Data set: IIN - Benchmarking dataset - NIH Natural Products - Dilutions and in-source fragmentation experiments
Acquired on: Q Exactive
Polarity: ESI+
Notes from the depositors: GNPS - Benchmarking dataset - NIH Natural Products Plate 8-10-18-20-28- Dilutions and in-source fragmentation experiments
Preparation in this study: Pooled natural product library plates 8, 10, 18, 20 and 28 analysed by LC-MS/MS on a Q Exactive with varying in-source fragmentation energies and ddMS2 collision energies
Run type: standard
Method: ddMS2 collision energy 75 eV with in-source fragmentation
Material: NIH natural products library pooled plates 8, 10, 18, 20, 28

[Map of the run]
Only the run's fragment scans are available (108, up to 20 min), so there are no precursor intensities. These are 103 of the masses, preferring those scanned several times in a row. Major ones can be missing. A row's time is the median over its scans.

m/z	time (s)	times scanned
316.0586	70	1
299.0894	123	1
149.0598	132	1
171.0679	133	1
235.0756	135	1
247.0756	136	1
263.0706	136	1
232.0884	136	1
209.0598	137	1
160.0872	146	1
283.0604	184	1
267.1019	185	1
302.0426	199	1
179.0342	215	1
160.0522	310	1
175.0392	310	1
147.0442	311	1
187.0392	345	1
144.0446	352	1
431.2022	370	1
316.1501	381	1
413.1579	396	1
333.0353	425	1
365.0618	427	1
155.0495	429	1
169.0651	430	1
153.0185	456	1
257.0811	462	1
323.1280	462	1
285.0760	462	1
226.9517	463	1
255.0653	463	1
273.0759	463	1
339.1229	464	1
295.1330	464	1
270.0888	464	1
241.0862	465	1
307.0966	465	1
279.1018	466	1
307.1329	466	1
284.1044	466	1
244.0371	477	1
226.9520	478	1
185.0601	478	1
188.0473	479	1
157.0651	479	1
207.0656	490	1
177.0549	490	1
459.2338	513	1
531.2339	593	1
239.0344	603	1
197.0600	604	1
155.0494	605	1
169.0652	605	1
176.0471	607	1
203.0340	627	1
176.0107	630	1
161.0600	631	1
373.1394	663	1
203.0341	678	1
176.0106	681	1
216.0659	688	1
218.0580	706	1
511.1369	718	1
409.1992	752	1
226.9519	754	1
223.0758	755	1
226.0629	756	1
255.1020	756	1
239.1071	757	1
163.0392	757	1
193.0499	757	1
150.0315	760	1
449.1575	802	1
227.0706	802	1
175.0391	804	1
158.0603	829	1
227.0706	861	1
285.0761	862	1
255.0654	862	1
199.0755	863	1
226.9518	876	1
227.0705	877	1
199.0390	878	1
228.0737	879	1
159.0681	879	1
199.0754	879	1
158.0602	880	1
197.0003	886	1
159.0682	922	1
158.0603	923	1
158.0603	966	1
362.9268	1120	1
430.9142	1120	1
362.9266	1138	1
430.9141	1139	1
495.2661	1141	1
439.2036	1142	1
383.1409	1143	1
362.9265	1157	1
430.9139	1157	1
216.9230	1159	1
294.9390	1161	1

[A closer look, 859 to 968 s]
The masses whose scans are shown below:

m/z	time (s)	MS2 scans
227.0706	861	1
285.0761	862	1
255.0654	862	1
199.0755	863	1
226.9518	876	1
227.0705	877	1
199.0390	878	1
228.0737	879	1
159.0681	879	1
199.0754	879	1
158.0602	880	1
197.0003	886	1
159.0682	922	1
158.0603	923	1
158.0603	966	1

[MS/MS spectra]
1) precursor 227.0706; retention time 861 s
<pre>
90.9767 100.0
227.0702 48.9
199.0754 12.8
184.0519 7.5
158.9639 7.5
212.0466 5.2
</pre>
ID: Best ion formula, uncertain: C14H11O3+. The call may need more than this one scan. Some main peaks are unassigned, so the spectrum may be mixed.

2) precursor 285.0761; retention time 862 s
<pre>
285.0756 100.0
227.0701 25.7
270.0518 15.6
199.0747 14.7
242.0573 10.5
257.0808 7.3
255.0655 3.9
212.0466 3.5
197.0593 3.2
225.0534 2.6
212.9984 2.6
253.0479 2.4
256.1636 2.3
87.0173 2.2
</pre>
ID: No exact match. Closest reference: Rubrofusarin, COc1cc(O)c2c(O)c3c(=O)cc(C)oc3cc2c1 ([M+H]+ 273.0757), shifted by +12.0000 (+C). (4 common, 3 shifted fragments) Formula C16H12O5, [M+H]+. The link is tentative.
Assigned peaks: 285.0756: C16H13O5+ precursor; 270.0518: C15H10O5+•; 255.0655: C15H11O4+ loss of CH2O; 242.0573: C14H10O4+•; 227.0701: C14H11O3+ loss of C2H2O2; 199.0747: C13H11O2+ loss of C3H2O3; 197.0593: C13H9O2+ loss of C3H4O3

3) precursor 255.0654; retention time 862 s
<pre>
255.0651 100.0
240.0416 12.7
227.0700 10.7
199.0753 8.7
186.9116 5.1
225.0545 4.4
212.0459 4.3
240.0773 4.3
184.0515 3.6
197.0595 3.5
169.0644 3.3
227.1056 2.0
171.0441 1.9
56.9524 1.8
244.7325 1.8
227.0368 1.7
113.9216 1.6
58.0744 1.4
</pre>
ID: Composition C15H11O4+; not identified further. May be an in-source fragment. Confidence 0.99.
Assigned peaks: 255.0651: C15H11O4+ precursor; 240.0416: C14H8O4+•; 227.0700: C14H11O3+ loss of CO; 225.0545: C14H9O3+ loss of CH2O; 212.0459: C13H8O3+•; 199.0753: C13H11O2+ loss of C2O2; 197.0595: C13H9O2+ loss of C2H2O2; 184.0515: C12H8O2+•; 171.0441: C11H7O2+ loss of C4H4O2; 169.0644: C12H9O+ loss of C3H2O3

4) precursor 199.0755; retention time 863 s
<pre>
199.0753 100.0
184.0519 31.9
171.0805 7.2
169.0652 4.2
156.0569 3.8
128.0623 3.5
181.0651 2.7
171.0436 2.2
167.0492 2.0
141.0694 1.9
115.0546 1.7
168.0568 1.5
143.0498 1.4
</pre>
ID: Composition C13H11O2+; not identified further. Confidence 1.00.
Assigned peaks: 199.0753: C13H11O2+ precursor; 184.0519: C12H8O2+•; 181.0651: C13H9O+ loss of H2O; 171.0805: C12H11O+ loss of CO; 171.0436: C11H7O2+ loss of C2H4; 169.0652: C12H9O+ loss of CH2O; 167.0492: C12H7O+ loss of CH4O; 156.0569: C11H8O+•; 143.0498: C10H7O+ loss of C3H4O; 141.0694: C11H9+ loss of C2H2O2; 128.0623: C10H8+•; 115.0546: C9H7+ loss of C4H4O2

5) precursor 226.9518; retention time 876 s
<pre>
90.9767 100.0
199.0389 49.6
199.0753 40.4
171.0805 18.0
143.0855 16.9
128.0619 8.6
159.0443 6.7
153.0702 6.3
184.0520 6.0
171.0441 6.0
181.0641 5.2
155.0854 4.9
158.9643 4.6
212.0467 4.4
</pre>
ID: Formula: undetermined. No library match.

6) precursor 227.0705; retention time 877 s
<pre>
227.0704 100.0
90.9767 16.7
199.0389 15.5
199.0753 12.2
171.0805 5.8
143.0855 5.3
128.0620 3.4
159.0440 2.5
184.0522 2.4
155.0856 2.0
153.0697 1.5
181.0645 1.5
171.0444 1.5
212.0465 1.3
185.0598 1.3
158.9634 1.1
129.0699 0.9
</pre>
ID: Composition C14H11O3+; not identified further. Confidence 0.99.
Candidates, with the chance of each: 8-(2-hydroxypropan-2-yl)furo[2,3-h]chromen-2-one, CC(C)(O)c1cc2c(ccc3ccc(=O)oc32)o1 as [M+H-H2O]+: 4%; 9-prop-2-enylfuro[3,2-g]chromen-7-one, C=CCc1c2occc2cc2ccc(=O)oc12 as [M+H]+: 4%; Oroselone, C=C(C)c1cc2c(ccc3ccc(=O)oc32)o1 as [M+H]+: 3%; other: 89%
Assigned peaks: 227.0704: C14H11O3+ precursor; 199.0753: C13H11O2+ loss of CO; 199.0389: C12H7O3+ loss of C2H4; 185.0598: C12H9O2+ loss of C2H2O; 184.0522: C12H8O2+•; 181.0645: C13H9O+ loss of CH2O2; 171.0805: C12H11O+ loss of C2O2; 171.0444: C11H7O2+ loss of C3H4O; 159.0440: C10H7O2+ loss of C4H4O; 155.0856: C12H11+ loss of C2O3; 153.0697: C12H9+ loss of C2H2O3; 143.0855: C11H11+ loss of C3O3; 129.0699: C10H9+ loss of C4H2O3; 128.0620: C10H8+•

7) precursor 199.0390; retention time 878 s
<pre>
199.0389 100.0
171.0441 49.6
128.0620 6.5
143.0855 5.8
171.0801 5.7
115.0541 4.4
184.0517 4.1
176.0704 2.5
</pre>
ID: Best ion formula, uncertain: C12H7O3+. Confidence 0.60.
Candidates for C12H6O3 [M+H]+, with the chance of each: Naphtho[1,2-b]furan-4,5-dione, O=C1C(=O)c2ccoc2-c2ccccc21: 7%; dibenzofuran-1,2-dione, O=C1C=Cc2oc3ccccc3c2C1=O: 6%; benzo[e][1]benzofuran-4,5-dione, O=C1C(=O)c2occc2-c2ccccc21: 5%; 1,8-Naphthalic anhydride, O=C1OC(=O)c2cccc3cccc1c23: 4%; benzo[f][1]benzofuran-2,3-dione, O=C1Oc2cc3ccccc3cc2C1=O: 3%; other: 75%
Assigned peaks: 199.0389: C12H7O3+ precursor; 171.0441: C11H7O2+ loss of CO; 115.0541: C9H7+ loss of C3O3

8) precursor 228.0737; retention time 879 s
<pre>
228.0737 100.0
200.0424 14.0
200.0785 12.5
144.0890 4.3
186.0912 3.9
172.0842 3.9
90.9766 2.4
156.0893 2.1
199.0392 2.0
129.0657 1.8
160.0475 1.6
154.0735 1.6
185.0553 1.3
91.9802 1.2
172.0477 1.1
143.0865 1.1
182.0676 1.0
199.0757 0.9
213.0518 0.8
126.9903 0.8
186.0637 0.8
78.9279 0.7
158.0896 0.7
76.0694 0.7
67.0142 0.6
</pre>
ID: Composition C14H11O3+; not identified further. The selected precursor is its M+1 isotope peak.

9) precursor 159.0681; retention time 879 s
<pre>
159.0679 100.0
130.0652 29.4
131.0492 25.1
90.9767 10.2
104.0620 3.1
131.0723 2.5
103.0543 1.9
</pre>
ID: Fragments with one fitting formula: 130.0652 C9H8N+, 103.0543 C8H7+. Often a marker: 130.0652 (indole methylene); isomers are possible. Formula: undetermined. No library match.

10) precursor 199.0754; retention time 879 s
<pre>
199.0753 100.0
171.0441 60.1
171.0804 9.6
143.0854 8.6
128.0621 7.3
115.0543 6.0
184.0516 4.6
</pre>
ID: Composition C13H11O2+; not identified further. Confidence 0.99.
Assigned peaks: 199.0753: C13H11O2+ precursor; 171.0804: C12H11O+ loss of CO; 171.0441: C11H7O2+ loss of C2H4; 143.0854: C11H11+ loss of C2O2; 128.0621: C10H8+•; 115.0543: C9H7+ loss of C4H4O2

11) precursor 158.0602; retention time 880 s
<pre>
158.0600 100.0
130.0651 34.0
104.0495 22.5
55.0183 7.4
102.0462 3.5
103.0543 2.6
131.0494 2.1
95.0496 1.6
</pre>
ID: Composition C10H8NO+; not identified further. Confidence 0.99.
Assigned peaks: 158.0600: C10H8NO+ precursor; 131.0494: C9H7O+ loss of HCN; 130.0651: C9H8N+ loss of CO; 104.0495: C7H6N+ loss of C3H2O; 103.0543: C8H7+ loss of C2HNO; 102.0462: C8H6+•; 55.0183: C3H3O+

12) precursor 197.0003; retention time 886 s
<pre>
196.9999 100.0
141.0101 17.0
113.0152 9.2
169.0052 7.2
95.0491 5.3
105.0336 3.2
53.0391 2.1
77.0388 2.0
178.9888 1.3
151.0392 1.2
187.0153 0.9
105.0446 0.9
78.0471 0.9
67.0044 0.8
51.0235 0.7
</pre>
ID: C9H6ClO3+; most likely C9H5ClO3 as [M+H]+. No structure assigned. Confidence 0.73.
Assigned peaks: 196.9999: C9H6ClO3+ precursor; 178.9888: C9H4ClO2+ loss of H2O; 169.0052: C8H6ClO2+ loss of CO; 141.0101: C7H6ClO+ loss of C2O2; 113.0152: C6H6Cl+ loss of C3O3; 105.0336: C7H5O+ loss of C2HClO2; 77.0388: C6H5+; 51.0235: C4H3+

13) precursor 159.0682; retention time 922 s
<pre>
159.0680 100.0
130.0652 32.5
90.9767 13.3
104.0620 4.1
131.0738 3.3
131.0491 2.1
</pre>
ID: Precursor loses CO to 131.0738. Fragments with one fitting formula: 130.0652 C9H8N+. Often a marker: 130.0652 (indole methylene); isomers are possible. Formula: undetermined. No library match.

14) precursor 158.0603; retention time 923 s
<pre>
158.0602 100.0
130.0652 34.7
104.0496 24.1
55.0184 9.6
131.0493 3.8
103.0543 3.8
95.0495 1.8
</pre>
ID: Composition C10H8NO+; not identified further. Confidence 0.99.
Candidates for C10H7NO [M+H]+, with the chance of each: 4-iminonaphthalen-1-one, N=C1C=CC(=O)c2ccccc21: 12%; 5-phenylpyrrol-2-one, O=C1C=CC(c2ccccc2)=N1: 8%; other: 80%
Assigned peaks: 158.0602: C10H8NO+ precursor; 131.0493: C9H7O+ loss of HCN; 130.0652: C9H8N+ loss of CO; 104.0496: C7H6N+ loss of C3H2O; 103.0543: C8H7+ loss of C2HNO; 55.0184: C3H3O+

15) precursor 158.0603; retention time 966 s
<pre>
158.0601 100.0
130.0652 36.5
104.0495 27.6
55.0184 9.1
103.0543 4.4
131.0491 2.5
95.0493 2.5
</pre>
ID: Composition C10H8NO+; not identified further. Confidence 0.99.
Assigned peaks: 158.0601: C10H8NO+ precursor; 131.0491: C9H7O+ loss of HCN; 130.0652: C9H8N+ loss of CO; 104.0495: C7H6N+ loss of C3H2O; 103.0543: C8H7+ loss of C2HNO; 55.0184: C3H3O+

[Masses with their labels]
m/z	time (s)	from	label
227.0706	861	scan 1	tentatively C14H11O3+ (the spectrum may be mixed)
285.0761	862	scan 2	probably C16H12O5 [M+H]+
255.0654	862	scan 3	C15H11O4+
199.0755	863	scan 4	C13H11O2+
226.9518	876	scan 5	not assigned
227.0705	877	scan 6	C14H11O3+
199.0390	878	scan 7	tentatively C12H7O3+
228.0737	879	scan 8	perhaps an isotope peak of C14H11O3+
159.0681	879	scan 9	not assigned
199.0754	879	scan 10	C13H11O2+
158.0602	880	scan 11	C10H8NO+
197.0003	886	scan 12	probably C9H5ClO3 [M+H]+
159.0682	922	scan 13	not assigned
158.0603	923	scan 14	C10H8NO+
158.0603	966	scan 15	C10H8NO+